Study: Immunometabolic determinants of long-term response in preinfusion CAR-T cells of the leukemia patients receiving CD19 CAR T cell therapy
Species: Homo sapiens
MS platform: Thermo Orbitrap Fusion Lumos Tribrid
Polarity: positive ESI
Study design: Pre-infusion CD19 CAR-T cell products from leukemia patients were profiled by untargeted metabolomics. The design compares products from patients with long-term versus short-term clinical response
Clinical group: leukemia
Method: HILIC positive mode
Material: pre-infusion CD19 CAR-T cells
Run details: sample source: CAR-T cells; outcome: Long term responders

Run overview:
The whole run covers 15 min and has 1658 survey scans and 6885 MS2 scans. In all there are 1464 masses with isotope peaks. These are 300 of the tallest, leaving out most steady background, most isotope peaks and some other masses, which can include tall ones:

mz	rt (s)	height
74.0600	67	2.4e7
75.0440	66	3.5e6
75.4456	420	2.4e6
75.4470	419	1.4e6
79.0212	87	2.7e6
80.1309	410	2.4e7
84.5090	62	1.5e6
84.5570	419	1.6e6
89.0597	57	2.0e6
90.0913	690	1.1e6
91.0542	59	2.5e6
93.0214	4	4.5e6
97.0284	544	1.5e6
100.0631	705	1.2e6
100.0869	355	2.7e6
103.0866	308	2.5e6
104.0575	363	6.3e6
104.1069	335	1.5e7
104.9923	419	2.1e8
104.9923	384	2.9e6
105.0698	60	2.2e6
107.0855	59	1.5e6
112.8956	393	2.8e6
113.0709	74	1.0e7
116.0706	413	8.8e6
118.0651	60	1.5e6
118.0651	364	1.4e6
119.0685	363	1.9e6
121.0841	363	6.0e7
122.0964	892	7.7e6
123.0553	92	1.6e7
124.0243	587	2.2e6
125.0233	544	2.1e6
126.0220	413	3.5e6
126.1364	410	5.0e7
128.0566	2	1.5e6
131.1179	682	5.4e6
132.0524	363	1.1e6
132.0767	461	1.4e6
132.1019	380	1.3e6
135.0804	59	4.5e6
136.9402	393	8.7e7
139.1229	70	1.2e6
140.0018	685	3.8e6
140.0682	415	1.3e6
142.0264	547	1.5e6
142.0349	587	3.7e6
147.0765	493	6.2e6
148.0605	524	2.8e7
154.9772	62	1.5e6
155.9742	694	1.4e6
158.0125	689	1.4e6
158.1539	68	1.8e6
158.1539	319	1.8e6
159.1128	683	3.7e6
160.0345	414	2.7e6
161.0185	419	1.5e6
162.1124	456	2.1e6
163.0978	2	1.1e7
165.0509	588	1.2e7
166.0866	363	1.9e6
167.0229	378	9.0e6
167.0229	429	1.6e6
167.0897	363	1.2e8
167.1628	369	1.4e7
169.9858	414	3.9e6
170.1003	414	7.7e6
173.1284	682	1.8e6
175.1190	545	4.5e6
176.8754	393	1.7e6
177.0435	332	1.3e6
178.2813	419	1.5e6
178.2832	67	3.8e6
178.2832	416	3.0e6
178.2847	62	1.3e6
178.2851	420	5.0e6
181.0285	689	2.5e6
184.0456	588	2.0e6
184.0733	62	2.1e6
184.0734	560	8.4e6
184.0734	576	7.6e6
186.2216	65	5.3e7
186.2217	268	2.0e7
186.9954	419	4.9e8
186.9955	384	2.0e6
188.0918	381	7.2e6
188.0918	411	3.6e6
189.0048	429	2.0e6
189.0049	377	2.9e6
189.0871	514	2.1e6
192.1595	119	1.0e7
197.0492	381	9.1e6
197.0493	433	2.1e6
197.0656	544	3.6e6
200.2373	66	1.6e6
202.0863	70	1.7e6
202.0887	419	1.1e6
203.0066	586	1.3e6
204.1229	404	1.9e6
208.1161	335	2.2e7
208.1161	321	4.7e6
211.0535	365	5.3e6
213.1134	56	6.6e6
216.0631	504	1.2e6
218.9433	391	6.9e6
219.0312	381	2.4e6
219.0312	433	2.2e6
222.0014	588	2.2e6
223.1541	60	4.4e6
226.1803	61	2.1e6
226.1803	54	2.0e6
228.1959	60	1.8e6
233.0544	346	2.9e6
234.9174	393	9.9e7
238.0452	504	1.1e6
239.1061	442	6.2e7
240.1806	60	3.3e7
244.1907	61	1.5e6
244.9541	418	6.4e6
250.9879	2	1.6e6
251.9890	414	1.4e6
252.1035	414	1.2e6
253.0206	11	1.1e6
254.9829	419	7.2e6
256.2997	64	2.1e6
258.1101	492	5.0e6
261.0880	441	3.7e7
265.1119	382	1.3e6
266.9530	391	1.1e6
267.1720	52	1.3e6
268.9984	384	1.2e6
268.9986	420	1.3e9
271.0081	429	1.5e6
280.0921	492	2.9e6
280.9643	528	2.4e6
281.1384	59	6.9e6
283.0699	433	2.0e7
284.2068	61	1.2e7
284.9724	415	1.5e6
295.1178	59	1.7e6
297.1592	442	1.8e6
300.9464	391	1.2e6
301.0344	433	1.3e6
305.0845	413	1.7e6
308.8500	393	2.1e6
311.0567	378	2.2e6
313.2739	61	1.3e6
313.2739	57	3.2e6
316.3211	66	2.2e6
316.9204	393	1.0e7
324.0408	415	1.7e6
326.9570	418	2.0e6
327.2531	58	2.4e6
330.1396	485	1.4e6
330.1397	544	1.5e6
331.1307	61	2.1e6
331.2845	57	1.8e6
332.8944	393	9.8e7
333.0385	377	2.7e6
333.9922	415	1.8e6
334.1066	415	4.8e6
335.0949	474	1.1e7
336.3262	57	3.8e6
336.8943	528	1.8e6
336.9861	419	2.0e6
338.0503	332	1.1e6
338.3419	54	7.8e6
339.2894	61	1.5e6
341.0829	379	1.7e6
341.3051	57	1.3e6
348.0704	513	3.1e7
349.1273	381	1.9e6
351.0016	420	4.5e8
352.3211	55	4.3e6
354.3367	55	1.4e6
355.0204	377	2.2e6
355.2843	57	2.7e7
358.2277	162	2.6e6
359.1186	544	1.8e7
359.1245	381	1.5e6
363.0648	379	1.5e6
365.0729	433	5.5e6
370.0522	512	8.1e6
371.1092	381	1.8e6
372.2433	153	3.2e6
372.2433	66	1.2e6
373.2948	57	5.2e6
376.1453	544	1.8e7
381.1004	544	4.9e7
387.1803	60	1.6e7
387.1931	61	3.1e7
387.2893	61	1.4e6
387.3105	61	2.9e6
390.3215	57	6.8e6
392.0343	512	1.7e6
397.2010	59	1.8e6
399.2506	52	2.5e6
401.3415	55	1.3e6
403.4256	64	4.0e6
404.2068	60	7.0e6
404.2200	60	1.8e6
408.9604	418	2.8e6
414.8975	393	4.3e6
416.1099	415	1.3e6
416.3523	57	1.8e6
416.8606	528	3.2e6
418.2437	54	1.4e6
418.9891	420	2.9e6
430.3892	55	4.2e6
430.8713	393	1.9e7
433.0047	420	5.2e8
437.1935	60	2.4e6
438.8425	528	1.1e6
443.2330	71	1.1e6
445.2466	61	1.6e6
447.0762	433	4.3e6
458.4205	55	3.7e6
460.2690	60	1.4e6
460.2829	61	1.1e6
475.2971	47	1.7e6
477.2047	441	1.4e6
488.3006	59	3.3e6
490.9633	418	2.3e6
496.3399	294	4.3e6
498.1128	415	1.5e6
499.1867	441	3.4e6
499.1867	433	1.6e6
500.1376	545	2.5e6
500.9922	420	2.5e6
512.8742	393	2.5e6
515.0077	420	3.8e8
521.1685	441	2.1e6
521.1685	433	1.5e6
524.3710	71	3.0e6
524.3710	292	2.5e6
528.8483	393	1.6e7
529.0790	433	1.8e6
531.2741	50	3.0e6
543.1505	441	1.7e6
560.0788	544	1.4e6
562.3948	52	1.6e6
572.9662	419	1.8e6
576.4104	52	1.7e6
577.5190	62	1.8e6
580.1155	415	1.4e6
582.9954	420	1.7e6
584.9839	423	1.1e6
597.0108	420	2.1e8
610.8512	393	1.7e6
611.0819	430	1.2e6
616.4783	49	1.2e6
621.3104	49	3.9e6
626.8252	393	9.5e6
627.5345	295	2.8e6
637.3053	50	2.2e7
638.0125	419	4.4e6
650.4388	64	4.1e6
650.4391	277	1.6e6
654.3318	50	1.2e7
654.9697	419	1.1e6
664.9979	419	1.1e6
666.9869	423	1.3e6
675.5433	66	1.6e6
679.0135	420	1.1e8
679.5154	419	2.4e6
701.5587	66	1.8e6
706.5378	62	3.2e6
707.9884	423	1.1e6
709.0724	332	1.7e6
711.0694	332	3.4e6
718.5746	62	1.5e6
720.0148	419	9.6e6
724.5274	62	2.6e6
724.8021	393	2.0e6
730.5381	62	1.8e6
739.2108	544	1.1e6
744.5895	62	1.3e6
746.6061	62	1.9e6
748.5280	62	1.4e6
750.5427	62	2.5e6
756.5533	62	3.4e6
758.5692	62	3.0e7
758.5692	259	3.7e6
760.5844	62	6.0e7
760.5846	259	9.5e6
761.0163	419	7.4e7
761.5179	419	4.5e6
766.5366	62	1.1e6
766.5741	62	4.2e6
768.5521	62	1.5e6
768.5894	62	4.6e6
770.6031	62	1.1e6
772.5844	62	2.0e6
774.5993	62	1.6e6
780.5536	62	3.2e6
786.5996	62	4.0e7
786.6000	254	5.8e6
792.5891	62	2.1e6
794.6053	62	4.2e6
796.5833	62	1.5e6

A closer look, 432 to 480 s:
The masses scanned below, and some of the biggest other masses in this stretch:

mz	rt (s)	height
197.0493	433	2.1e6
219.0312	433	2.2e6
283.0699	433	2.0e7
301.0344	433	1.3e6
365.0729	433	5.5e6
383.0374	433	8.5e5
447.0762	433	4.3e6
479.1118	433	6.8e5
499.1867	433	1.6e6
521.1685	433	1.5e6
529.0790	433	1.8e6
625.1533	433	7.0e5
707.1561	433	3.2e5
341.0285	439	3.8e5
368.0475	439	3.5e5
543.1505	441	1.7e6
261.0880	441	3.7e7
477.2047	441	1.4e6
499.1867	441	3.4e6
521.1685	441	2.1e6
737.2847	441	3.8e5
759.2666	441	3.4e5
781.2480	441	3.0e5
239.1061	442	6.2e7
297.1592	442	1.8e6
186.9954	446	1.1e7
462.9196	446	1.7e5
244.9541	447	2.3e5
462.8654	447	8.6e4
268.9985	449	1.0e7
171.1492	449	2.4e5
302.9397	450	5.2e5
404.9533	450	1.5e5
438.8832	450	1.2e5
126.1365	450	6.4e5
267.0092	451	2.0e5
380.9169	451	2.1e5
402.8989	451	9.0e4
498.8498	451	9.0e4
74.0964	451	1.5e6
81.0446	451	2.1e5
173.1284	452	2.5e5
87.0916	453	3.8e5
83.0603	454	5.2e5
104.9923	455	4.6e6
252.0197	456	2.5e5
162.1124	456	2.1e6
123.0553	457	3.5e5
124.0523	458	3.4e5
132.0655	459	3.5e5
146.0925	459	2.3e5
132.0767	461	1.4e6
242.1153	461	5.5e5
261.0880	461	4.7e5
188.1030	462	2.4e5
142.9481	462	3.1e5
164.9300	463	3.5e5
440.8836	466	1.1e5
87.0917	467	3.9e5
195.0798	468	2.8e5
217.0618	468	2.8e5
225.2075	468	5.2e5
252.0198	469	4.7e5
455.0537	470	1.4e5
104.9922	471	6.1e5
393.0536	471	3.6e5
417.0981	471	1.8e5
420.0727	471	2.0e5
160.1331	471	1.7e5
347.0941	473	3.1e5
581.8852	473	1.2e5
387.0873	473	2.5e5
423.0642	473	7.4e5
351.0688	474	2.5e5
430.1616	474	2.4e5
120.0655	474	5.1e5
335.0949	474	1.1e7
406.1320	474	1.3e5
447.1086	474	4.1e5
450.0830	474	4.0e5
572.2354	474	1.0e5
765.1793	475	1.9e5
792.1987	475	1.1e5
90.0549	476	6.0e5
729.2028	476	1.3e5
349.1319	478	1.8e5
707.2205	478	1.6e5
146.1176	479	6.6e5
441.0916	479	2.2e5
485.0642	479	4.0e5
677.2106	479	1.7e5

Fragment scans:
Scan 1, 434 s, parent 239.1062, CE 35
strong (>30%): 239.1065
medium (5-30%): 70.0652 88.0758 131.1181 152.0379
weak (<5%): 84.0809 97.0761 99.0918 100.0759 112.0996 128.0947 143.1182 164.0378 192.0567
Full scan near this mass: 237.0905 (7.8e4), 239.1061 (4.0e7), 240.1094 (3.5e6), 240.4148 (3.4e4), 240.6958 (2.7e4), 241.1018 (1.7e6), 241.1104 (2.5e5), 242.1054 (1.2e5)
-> [M+H]+, C8H18N2O4S, O=S(=O)(O)CCN1CCN(CCO)CC1, 4-(2-Hydroxyethyl)-1-piperazineethanesulfonic acid [level 2]. (Diazinanes).
Fragment ions:
70.0652: C4H8N+
84.0809: C5H10N+
88.0758: C4H10NO+
97.0761: C5H9N2+
99.0918: C5H11N2+
100.0759: C5H10NO+
131.1181: C6H15N2O+ (*N1CCN(CCO)CC1)
143.1182: C7H15N2O+ (*CN1CCN(CCO)CC1)
152.0379: C4H10NO3S+ (C4H9NO lost)
164.0378: C5H10NO3S+ (C3H9NO lost)
239.1065: precursor

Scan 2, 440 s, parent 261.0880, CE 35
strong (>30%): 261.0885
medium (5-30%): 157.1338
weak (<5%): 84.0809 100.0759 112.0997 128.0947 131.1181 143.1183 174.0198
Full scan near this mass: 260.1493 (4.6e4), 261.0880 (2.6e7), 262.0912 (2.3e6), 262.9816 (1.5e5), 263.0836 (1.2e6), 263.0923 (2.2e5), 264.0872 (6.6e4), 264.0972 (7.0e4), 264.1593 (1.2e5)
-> Appears at about the same time as scan 1, and the two masses fit one molecule, C8H18N2O4S, as [M+H]+ there and [M+Na]+ here. [M+Na]+ of C8H18N2O4S, probably 4-(2-Hydroxyethyl)-1-piperazineethanesulfonic acid, O=S(=O)(O)CCN1CCN(CCO)CC1. (p = 0.88). Likely class: Diazinanes.
Fragment ions:
84.0809: C5H10N+
100.0759: C5H10NO+
131.1181: C6H15N2O+ (*N1CCN(CCO)CC1)
143.1183: C7H15N2O+ (*CN1CCN(CCO)CC1)
157.1338: C8H17N2O+ (*CCN1CCN(CCO)CC1)
174.0198: C4H9NNaO3S+ (C4H9NO lost)
261.0885: precursor
Candidates for C8H18N2O4S [M+Na]+, with the chance of each:
4-(2-Hydroxyethyl)-1-piperazineethanesulfonic acid, O=S(=O)(O)CCN1CCN(CCO)CC1, p=88%
other, p=12%

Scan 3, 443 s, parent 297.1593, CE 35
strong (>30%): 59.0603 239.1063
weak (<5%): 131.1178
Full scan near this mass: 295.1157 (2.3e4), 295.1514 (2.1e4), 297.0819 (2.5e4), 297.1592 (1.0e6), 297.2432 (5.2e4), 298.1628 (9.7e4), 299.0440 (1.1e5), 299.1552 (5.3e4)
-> Candidate ion formulas, none certain: C18H21N2O2+, score 0.58. If right, neutral C18H20N2O2, [M+H]+. Under C18H21N2O2+: peaks explained: 239.1063 C16H15O2+, 131.1178 C6H15N2O+, 59.0603 C2H7N2+. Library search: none.

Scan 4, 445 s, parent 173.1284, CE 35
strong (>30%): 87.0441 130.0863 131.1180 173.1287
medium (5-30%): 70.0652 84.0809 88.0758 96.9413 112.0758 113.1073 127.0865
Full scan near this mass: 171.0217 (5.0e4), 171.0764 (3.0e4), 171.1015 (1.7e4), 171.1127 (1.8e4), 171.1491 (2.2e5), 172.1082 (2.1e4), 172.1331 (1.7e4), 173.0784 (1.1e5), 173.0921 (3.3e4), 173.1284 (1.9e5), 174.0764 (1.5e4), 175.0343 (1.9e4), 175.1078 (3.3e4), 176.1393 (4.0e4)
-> [M+H]+ of C8H16N2O2; a weak lead is 1-[4-(2-hydroxyethyl)piperazin-1-yl]ethanone, CC(=O)N1CCN(CCO)CC1 or something close to it. (p = 0.51).
Fragment ions:
70.0652: C4H8N+
84.0809: C5H10N+ (C3H7NO2 lost)
87.0441: C4H7O2+ (C4H10N2 lost)
88.0758: C4H10NO+ (C4H7NO lost)
112.0758: C6H10NO+ (C2H7NO lost)
113.1073: C6H13N2+ (C2H4O2 lost)
127.0865: C6H11N2O+ (C2H6O lost)
130.0863: C6H12NO2+ (C2H5N lost)
131.1180: C6H15N2O+ (C2H2O lost)
173.1287: precursor
Candidates for C8H16N2O2 [M+H]+, with the chance of each:
1-[4-(2-hydroxyethyl)piperazin-1-yl]ethanone, CC(=O)N1CCN(CCO)CC1, p=40%
2-piperazin-1-ylethyl acetate, CC(=O)OCCN1CCNCC1, p=11%
other, p=49%

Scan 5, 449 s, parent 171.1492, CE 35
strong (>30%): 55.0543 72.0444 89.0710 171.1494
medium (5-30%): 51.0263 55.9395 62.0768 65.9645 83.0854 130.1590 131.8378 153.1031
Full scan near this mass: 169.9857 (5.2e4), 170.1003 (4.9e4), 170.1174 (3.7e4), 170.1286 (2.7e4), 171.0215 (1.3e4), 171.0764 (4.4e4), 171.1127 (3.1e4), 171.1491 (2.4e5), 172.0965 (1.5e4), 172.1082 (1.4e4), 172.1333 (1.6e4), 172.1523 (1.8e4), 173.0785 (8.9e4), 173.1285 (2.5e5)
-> Likely formula C9H18N2O ([M+H]+, ion C9H19N2O+). (p = 0.87).
Fragment ions:
55.0543: C4H7+
72.0444: C3H6NO+ (C6H13N lost)
83.0854: C6H11+ (C3H8N2O lost)
89.0710: C3H9N2O+ (C6H10 lost)
171.1494: precursor
Candidates for C9H18N2O [M+H]+, with the chance of each:
3-Cyclohexyl-1,1-dimethylurea, CN(C)C(=O)NC1CCCCC1, p=14%
other, p=86%

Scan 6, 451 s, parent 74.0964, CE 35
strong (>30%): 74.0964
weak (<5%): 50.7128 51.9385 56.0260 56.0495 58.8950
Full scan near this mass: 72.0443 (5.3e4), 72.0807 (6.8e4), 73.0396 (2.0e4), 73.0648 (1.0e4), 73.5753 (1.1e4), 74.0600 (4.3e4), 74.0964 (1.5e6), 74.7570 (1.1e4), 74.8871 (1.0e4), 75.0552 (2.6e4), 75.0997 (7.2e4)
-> Ion formula C4H12N+; adduct and structure open. Possibly formed in the source.

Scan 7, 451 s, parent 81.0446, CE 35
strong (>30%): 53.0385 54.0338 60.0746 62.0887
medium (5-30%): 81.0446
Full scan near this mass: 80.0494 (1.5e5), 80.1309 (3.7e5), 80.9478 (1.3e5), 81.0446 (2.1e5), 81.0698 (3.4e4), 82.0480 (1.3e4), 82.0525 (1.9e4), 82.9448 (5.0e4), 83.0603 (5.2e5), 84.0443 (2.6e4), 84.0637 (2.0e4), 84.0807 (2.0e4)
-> Best ion formula, uncertain: C4H5N2+. A better scan would help confirm this.

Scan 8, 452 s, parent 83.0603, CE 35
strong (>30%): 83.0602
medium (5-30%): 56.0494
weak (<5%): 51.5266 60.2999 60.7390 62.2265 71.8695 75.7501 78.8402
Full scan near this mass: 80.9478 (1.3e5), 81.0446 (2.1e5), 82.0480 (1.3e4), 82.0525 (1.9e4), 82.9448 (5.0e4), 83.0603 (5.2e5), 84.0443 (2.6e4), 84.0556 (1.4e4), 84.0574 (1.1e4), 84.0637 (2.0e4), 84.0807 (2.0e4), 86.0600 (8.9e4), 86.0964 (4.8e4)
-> Ion formula C4H7N2+; adduct and structure open. A better scan would help confirm this.

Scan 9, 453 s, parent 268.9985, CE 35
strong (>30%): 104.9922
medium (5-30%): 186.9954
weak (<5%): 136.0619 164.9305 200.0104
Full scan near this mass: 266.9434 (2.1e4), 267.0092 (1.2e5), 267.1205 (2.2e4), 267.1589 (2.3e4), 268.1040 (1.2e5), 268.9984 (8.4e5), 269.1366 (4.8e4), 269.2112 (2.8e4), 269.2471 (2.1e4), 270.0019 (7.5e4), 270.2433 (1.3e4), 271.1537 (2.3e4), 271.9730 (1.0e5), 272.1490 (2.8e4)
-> Probably not a sample metabolite as such: salt cluster ion, C6H9O6Na4+. (p = 0.97)

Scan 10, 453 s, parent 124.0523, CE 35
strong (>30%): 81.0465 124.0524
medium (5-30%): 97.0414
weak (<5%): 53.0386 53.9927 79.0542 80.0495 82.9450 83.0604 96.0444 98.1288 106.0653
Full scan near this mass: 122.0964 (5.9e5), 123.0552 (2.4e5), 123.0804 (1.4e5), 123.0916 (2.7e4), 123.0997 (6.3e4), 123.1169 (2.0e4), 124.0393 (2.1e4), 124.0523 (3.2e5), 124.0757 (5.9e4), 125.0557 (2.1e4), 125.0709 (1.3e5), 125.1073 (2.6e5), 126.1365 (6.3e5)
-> Precursor loses HCN to 97.0414, HNCO to 81.0465. Fragments with one fitting formula: 96.0444 C5H6NO+, 80.0495 C5H6N+, 53.0386 C4H5+. Formula: undetermined. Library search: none.

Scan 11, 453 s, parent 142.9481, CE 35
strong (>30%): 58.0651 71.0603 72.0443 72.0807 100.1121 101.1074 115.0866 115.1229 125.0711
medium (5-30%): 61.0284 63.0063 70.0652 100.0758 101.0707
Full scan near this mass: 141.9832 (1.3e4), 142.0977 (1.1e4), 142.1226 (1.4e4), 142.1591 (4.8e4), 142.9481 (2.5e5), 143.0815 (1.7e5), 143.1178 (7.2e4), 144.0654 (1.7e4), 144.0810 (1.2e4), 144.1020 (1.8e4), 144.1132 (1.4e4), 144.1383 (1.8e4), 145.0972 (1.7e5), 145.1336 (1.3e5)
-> Formula: undetermined. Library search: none.

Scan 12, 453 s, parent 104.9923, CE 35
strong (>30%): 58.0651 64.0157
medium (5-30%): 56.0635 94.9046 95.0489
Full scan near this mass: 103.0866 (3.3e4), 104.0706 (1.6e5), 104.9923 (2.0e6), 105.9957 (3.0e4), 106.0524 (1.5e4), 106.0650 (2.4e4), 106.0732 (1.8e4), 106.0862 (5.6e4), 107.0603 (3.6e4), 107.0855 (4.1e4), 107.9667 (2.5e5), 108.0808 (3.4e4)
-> Formula: undetermined. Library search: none.

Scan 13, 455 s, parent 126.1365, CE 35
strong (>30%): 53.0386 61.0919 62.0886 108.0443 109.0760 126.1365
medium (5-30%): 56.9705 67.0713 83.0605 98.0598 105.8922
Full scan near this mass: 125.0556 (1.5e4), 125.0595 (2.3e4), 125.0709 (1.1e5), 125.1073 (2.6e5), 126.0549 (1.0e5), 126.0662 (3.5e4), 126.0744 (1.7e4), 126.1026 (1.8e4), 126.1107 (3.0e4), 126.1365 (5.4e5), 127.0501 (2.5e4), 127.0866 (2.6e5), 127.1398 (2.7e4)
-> Formula: undetermined. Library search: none.

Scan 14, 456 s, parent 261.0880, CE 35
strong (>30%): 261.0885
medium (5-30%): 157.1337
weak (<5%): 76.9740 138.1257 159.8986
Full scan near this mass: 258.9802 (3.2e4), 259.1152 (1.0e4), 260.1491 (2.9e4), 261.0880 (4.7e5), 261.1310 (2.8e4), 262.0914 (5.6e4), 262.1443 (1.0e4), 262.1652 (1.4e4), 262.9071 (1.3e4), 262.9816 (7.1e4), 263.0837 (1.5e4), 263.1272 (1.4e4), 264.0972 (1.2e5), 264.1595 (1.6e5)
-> C8H18N2O4S, seen as [M+Na]+; assigned to 4-(2-Hydroxyethyl)-1-piperazineethanesulfonic acid, O=S(=O)(O)CCN1CCN(CCO)CC1. (p = 0.91). Likely class: Diazinanes. A better scan would help confirm this.
Fragment ions:
138.1257: C7H17NNa+
157.1337: C8H17N2O+ (*CCN1CCN(CCO)CC1)
261.0885: precursor
Candidates for C8H18N2O4S [M+Na]+, with the chance of each:
4-(2-Hydroxyethyl)-1-piperazineethanesulfonic acid, O=S(=O)(O)CCN1CCN(CCO)CC1, p=91%
other, p=9%

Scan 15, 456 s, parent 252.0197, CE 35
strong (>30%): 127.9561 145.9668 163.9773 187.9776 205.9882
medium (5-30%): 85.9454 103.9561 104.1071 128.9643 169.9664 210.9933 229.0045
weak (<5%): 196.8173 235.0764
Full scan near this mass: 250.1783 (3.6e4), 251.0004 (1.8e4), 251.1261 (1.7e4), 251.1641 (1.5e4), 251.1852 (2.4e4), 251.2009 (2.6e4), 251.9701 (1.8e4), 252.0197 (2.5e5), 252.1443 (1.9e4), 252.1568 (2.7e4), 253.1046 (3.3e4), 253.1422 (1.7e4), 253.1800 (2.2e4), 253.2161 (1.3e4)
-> Likely inorganic or metal-containing ion. (p = 0.80)

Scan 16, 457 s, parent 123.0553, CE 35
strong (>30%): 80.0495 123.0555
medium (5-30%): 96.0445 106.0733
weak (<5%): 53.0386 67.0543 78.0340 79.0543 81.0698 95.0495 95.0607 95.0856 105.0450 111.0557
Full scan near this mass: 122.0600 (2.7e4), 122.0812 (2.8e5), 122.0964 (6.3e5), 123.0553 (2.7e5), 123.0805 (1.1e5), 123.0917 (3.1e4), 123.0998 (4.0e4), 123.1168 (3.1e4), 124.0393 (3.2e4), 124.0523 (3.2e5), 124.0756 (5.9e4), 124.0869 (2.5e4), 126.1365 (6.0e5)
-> [M+H]+ of C6H6N2O; probably Nicotinamide, NC(=O)c1cccnc1 or a near isomer. (p = 0.79). Likely class: Pyridines and derivatives.
Fragment ions:
53.0386: C4H5+ (C2H2N2O lost)
67.0543: C5H7+ (CN2O lost)
78.0340: C5H4N+ (CH3NO lost)
80.0495: C5H6N+ (HNCO lost)
95.0607: C5H7N2+ (CO lost)
96.0445: C5H6NO+ (HCN lost)
105.0450: C6H5N2+ (H2O lost)
123.0555: precursor
Candidates for C6H6N2O [M+H]+, with the chance of each:
Nicotinamide, NC(=O)c1cccnc1, p=47%
other, p=53%

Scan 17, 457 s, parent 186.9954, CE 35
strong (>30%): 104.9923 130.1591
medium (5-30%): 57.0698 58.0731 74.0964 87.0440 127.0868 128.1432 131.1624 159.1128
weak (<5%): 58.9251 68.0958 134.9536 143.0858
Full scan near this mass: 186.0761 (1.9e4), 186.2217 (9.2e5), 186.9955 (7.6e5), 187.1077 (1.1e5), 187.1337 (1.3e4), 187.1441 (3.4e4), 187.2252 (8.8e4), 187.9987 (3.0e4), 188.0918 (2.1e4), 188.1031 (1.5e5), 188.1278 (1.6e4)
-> Formula: undetermined. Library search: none.

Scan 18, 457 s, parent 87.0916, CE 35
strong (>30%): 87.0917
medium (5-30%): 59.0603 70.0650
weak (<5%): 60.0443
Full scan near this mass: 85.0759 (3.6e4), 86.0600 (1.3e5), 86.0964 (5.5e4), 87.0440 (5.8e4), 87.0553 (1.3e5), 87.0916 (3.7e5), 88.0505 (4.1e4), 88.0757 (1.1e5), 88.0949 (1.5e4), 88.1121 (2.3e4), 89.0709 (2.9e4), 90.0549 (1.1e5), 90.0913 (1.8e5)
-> Likely formula C4H10N2 ([M+H]+, ion C4H11N2+). (p = 0.88).
Fragment ions:
59.0603: C2H7N2+ (C2H4 lost)
70.0650: C4H8N+ (NH3 lost)
87.0917: precursor
Candidates for C4H10N2 [M+H]+, with the chance of each:
Piperazine, C1CNCCN1, p=23%
2-methylazetidin-2-amine, CC1(N)CCN1, p=5%
pyrrolidin-3-amine, NC1CCNC1, p=4%
other, p=68%

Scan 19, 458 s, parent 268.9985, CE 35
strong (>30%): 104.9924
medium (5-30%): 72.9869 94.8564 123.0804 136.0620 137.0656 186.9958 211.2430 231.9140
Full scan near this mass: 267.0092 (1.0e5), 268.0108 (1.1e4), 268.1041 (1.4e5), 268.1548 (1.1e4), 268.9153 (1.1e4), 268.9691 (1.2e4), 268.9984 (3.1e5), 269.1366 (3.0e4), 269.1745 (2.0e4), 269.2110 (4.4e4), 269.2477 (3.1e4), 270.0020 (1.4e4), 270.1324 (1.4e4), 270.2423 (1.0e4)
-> Probably not a sample metabolite as such: salt cluster ion, C6H9O6Na4+. (p = 0.97)

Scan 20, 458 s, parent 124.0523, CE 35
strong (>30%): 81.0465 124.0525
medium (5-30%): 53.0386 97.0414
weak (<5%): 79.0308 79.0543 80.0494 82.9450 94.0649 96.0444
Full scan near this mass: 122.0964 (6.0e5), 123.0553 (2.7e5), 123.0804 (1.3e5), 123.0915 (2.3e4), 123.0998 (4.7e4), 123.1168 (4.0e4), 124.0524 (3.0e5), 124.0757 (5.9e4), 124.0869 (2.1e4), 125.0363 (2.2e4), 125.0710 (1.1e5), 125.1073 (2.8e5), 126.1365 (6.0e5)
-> Precursor loses HCN to 97.0414, HNCO to 81.0465. Fragments with one fitting formula: 96.0444 C5H6NO+, 80.0494 C5H6N+, 79.0543 C6H7+, 53.0386 C4H5+. Formula: undetermined. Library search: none.

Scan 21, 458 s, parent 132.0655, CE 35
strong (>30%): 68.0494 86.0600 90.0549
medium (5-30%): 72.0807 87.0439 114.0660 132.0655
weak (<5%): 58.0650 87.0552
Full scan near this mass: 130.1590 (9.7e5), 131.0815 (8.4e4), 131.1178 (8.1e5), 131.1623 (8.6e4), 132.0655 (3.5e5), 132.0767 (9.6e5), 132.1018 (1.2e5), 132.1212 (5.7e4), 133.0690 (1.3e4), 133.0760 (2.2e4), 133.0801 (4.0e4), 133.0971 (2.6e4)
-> [M+H]+ of C5H9NO3, probably N-acetylalanine, CC(=O)NC(C)C(=O)O. (p = 0.72) Likely class: Carboxylic acids and derivatives. The spectrum may be mixed.
Fragment ions:
58.0650: C3H8N+ (C2H2O3 lost)
68.0494: C4H6N+ (CH2O2 + H2O lost)
86.0600: C4H8NO+ (CH2O2 lost)
87.0439: C4H7O2+ (CH3NO lost)
90.0549: C3H8NO2+ (C2H2O lost)
132.0655: precursor
Candidates for C5H9NO3 [M+H]+, with the chance of each:
N-acetylalanine, CC(=O)NC(C)C(=O)O, p=72%
other, p=28%

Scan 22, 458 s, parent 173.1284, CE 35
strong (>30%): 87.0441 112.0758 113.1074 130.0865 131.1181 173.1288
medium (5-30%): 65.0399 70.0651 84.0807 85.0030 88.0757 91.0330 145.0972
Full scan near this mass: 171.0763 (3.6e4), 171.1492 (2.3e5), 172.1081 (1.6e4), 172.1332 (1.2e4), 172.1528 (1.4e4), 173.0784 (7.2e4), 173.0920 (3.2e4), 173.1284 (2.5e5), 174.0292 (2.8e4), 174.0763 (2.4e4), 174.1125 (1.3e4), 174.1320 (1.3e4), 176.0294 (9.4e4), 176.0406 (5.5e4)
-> [M+H]+ of C8H16N2O2; a weak lead is 1-[4-(2-hydroxyethyl)piperazin-1-yl]ethanone, CC(=O)N1CCN(CCO)CC1 or something close to it. (p = 0.51).
Fragment ions:
70.0651: C4H8N+
84.0807: C5H10N+ (C3H7NO2 lost)
87.0441: C4H7O2+ (C4H10N2 lost)
88.0757: C4H10NO+ (C4H7NO lost)
112.0758: C6H10NO+ (C2H7NO lost)
113.1074: C6H13N2+ (C2H4O2 lost)
130.0865: C6H12NO2+ (C2H5N lost)
131.1181: C6H15N2O+ (C2H2O lost)
145.0972: C6H13N2O2+ (C2H4 lost)
173.1288: precursor
Candidates for C8H16N2O2 [M+H]+, with the chance of each:
1-[4-(2-hydroxyethyl)piperazin-1-yl]ethanone, CC(=O)N1CCN(CCO)CC1, p=40%
2-piperazin-1-ylethyl acetate, CC(=O)OCCN1CCNCC1, p=11%
other, p=49%

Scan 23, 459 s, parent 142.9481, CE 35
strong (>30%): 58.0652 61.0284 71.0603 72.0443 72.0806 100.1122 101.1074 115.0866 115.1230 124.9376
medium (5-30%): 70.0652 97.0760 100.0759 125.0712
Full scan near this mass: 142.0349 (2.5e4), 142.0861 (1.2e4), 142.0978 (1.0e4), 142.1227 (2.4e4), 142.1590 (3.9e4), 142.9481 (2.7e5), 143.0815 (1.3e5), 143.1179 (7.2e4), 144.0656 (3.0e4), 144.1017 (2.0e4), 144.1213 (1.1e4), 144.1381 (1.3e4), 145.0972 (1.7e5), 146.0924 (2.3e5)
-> Precursor loses H2O to 124.9376. Formula: undetermined. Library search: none.

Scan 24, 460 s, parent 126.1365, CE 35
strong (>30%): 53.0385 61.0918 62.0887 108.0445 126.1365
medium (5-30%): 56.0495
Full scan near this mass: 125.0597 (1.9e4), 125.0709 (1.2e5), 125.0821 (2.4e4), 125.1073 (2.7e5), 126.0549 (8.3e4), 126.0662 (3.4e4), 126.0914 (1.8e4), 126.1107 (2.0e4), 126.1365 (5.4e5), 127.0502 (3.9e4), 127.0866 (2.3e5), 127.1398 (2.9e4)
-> Formula: undetermined. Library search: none.

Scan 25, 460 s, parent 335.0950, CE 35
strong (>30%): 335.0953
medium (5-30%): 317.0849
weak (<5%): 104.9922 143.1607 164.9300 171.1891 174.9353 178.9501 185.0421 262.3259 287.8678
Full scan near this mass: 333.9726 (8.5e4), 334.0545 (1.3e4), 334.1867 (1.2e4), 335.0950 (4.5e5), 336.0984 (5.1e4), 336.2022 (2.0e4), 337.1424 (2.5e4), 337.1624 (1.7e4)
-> Best ion formula, uncertain: C11H20NaO10+. A better scan would help confirm this. (p = 0.82).
Fragment ions:
185.0421: C6H10NaO5+
317.0849: C11H18NaO9+ (H2O lost)
335.0953: precursor

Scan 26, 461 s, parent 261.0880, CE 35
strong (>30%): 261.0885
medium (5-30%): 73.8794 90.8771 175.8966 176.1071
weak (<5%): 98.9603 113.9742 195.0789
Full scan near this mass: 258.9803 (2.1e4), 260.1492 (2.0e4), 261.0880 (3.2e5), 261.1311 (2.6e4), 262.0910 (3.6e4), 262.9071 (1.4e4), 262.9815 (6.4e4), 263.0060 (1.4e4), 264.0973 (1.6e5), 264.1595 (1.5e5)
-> Best ion formula, uncertain: C8H18N2NaO4S+. A better scan would help confirm this.

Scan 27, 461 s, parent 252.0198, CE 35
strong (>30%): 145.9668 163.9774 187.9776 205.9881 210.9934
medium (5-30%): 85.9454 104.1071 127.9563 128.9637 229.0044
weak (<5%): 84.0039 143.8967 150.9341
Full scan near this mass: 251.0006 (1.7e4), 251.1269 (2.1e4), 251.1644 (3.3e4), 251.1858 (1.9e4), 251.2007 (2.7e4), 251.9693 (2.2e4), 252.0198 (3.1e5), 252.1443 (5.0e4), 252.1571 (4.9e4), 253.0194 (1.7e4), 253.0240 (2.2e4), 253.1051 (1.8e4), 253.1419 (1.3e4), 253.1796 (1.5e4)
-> Likely inorganic or metal-containing ion. (p = 0.80)

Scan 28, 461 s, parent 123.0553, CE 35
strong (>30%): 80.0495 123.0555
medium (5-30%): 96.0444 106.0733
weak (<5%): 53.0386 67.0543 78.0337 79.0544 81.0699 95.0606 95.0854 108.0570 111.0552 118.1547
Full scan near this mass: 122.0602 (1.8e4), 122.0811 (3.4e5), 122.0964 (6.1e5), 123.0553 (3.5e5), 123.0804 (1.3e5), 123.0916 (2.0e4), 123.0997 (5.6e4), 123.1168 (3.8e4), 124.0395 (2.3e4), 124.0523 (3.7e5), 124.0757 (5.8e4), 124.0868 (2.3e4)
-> [M+H]+ of C6H6N2O; probably Nicotinamide, NC(=O)c1cccnc1 or a near isomer. (p = 0.79). Likely class: Pyridines and derivatives.
Fragment ions:
53.0386: C4H5+ (C2H2N2O lost)
67.0543: C5H7+ (CN2O lost)
78.0337: C5H4N+ (CH3NO lost)
80.0495: C5H6N+ (HNCO lost)
95.0606: C5H7N2+ (CO lost)
96.0444: C5H6NO+ (HCN lost)
123.0555: precursor
Candidates for C6H6N2O [M+H]+, with the chance of each:
Nicotinamide, NC(=O)c1cccnc1, p=47%
other, p=53%

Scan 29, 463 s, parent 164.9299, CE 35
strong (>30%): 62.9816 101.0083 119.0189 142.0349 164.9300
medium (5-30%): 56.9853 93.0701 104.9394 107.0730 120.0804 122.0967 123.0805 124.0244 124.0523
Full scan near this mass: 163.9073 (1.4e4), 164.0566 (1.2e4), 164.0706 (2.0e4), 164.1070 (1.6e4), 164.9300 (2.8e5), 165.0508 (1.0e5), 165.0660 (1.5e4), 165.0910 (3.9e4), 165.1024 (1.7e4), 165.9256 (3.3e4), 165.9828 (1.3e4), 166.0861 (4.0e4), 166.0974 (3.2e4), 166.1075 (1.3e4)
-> Formula: undetermined. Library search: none.

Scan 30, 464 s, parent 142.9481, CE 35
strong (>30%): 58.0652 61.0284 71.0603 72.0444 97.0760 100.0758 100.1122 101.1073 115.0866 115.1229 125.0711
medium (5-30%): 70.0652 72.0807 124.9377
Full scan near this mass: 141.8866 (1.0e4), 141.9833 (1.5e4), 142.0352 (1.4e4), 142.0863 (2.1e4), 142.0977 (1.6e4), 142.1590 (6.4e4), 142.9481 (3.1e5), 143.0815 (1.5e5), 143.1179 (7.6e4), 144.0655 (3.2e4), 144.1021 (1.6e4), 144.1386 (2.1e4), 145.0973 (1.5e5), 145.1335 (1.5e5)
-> Precursor loses H2O to 124.9377. Formula: undetermined. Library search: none.

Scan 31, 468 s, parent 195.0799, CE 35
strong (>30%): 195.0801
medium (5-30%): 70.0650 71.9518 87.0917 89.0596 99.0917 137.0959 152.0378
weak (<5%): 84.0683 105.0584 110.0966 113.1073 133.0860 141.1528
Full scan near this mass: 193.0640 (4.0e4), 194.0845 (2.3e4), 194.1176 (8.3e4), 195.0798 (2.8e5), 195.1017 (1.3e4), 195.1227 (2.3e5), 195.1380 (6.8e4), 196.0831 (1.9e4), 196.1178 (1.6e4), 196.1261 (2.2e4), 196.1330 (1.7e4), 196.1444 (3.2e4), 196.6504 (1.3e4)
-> Tentatively 2-piperazin-1-ylethanesulfonic acid, O=S(=O)(O)CCN1CCNCC1 (C6H14N2O3S, [M+H]+). (p = 0.60) The spectrum may be mixed.
Fragment ions:
70.0650: C4H8N+
87.0917: C4H11N2+
89.0596: C4H9O2+
99.0917: C5H11N2+ (CH4O3S lost)
113.1073: C6H13N2+ (H2O3S lost)
133.0860: C6H13O3+ (H2N2S lost)
152.0378: C4H10NO3S+ (C2H5N lost)
195.0801: precursor
Candidates for C6H14N2O3S [M+H]+, with the chance of each:
2-piperazin-1-ylethanesulfonic acid, O=S(=O)(O)CCN1CCNCC1, p=60%
other, p=40%

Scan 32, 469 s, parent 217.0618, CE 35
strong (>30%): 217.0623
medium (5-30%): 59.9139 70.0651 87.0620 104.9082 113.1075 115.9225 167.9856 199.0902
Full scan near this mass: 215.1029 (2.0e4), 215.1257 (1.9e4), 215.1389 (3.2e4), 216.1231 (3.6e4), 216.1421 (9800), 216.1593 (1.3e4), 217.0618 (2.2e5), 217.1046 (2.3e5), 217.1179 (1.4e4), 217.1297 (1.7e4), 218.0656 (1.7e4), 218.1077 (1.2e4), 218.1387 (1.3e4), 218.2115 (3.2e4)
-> Comes out with scan 31, and together they fit one molecule, C6H14N2O3S, as [M+H]+ there and [M+Na]+ here. So this ion is probably C6H14N2NaO3S+.

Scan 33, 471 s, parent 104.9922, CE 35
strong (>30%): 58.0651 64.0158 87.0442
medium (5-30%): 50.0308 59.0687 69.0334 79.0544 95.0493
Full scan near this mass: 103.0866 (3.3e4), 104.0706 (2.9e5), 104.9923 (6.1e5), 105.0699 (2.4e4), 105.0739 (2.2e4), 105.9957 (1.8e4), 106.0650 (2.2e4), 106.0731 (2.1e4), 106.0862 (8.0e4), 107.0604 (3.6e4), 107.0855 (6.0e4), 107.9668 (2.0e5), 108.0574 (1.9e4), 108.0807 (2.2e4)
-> Formula: undetermined. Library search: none.

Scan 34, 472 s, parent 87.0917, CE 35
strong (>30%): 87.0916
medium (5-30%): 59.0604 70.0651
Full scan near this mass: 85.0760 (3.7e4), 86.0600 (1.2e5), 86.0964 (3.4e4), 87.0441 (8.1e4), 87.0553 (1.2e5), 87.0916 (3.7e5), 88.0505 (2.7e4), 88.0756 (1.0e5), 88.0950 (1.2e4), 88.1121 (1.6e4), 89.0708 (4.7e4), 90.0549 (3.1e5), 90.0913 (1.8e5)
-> Likely formula C4H10N2 ([M+H]+, ion C4H11N2+). (p = 0.87).
Fragment ions:
59.0604: C2H7N2+ (C2H4 lost)
70.0651: C4H8N+ (NH3 lost)
87.0916: precursor
Candidates for C4H10N2 [M+H]+, with the chance of each:
Piperazine, C1CNCCN1, p=23%
2-methylazetidin-2-amine, CC1(N)CCN1, p=5%
pyrrolidin-3-amine, NC1CCNC1, p=4%
other, p=68%

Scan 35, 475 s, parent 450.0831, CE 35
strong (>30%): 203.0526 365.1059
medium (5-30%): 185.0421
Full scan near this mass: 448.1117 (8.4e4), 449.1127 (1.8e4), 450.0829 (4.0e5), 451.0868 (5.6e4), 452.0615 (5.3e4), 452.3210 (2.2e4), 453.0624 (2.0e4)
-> Formula: undetermined. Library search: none.

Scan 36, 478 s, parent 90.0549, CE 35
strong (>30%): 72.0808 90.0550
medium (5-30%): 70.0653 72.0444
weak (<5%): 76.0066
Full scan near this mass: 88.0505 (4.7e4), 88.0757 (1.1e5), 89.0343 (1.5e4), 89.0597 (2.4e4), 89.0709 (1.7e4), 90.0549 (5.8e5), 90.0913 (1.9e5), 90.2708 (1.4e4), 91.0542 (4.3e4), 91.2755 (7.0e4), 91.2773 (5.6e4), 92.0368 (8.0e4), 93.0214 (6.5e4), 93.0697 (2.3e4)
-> Ion formula C3H8NO2+; adduct and structure open.

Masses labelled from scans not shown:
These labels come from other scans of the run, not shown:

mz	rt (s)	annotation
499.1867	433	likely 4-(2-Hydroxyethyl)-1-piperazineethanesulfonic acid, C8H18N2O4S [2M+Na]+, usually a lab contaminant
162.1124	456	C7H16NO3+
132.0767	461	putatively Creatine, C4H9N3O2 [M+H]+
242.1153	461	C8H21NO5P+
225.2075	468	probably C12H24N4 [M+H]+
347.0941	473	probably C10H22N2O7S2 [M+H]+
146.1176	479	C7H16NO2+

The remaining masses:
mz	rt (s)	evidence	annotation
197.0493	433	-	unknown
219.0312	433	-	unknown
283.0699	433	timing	probably [M+2Na-H]+ of the molecule that gives 499.1867 (C8H18N2O4S), usually a lab contaminant
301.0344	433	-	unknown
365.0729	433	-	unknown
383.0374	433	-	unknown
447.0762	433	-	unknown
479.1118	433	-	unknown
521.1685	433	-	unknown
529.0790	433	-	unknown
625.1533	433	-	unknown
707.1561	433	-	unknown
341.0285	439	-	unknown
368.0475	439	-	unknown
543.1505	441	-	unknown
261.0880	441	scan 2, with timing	probably [M+Na]+ of the molecule that gives 239.1061 (C8H18N2O4S), usually a lab contaminant
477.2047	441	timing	probably [2M+H]+ of the molecule that gives 239.1061 (C8H18N2O4S), usually a lab contaminant
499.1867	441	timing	probably [2M+Na]+ of the molecule that gives 239.1061 (C8H18N2O4S), usually a lab contaminant
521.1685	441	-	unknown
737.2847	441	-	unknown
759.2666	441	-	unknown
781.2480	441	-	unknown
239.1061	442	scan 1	putatively 4-(2-Hydroxyethyl)-1-piperazineethanesulfonic acid, C8H18N2O4S [M+H]+, usually a lab contaminant
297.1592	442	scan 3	unknown
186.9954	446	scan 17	unknown
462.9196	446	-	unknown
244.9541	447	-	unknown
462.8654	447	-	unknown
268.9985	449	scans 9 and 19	probably a salt cluster ion
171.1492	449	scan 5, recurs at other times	probably C9H18N2O [M+H]+ (perhaps background, or a peak's tail)
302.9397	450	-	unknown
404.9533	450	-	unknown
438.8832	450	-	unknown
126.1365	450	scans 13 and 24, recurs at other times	unknown (perhaps background, or a peak's tail)
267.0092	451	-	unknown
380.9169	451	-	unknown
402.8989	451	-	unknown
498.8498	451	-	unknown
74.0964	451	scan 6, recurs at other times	probably C4H12N+ (perhaps background, or a peak's tail)
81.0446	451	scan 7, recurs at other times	tentatively C4H5N2+ (perhaps background, or a peak's tail)
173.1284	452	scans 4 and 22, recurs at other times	tentatively 1-[4-(2-hydroxyethyl)piperazin-1-yl]ethanone or an isomer, C8H16N2O2 [M+H]+ (perhaps background, or a peak's tail)
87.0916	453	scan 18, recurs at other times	probably C4H10N2 [M+H]+ (perhaps background, or a peak's tail)
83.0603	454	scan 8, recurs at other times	probably C4H7N2+ (perhaps background, or a peak's tail)
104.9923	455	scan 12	unknown
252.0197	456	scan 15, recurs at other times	probably an inorganic or metal-containing ion (perhaps background, or a peak's tail)
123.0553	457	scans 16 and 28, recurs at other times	likely Nicotinamide or an isomer, C6H6N2O [M+H]+ (perhaps background, or a peak's tail)
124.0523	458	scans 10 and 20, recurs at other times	unknown (perhaps background, or a peak's tail)
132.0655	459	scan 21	likely N-acetylalanine, C5H9NO3 [M+H]+ (the spectrum may be mixed)
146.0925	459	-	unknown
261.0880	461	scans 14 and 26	likely 4-(2-Hydroxyethyl)-1-piperazineethanesulfonic acid, C8H18N2O4S [M+Na]+, usually a lab contaminant
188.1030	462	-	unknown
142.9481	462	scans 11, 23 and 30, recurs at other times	unknown (perhaps background, or a peak's tail)
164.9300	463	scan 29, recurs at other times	unknown (perhaps background, or a peak's tail)
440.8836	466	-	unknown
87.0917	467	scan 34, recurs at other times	probably C4H10N2 [M+H]+ (perhaps background, or a peak's tail)
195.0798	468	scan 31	tentatively 2-piperazin-1-ylethanesulfonic acid, C6H14N2O3S [M+H]+ (the spectrum may be mixed), usually a lab contaminant
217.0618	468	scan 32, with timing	probably [M+Na]+ of the molecule that gives 195.0798 (tentatively 2-piperazin-1-ylethanesulfonic acid), usually a lab contaminant
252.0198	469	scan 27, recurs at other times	probably an inorganic or metal-containing ion (perhaps background, or a peak's tail)
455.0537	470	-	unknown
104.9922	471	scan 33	unknown
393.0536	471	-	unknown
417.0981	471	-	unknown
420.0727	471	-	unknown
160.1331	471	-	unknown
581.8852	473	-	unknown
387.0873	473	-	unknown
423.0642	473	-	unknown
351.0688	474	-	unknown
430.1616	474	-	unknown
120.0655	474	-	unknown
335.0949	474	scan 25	tentatively C11H20NaO10+
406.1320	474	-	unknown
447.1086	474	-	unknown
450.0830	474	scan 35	unknown
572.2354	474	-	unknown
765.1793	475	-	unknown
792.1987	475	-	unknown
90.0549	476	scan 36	probably C3H8NO2+
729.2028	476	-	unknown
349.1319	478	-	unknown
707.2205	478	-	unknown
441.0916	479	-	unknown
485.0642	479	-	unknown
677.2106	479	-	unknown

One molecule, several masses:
- At 433 s, 2 masses probably come from one molecule, likely 4-(2-Hydroxyethyl)-1-piperazineethanesulfonic acid (C8H18N2O4S), usually a lab contaminant: 499.1867 [2M+Na]+ and 283.0699 [M+2Na-H]+.
- At 442 s, 4 masses probably come from one molecule, putatively 4-(2-Hydroxyethyl)-1-piperazineethanesulfonic acid (C8H18N2O4S), usually a lab contaminant: 239.1061 [M+H]+, 261.0880 [M+Na]+, 477.2047 [2M+H]+ and 499.1867 [2M+Na]+.
- At 468 s, 2 masses probably come from one molecule, tentatively 2-piperazin-1-ylethanesulfonic acid (C6H14N2O3S), usually a lab contaminant: 195.0798 [M+H]+ and 217.0618 [M+Na]+.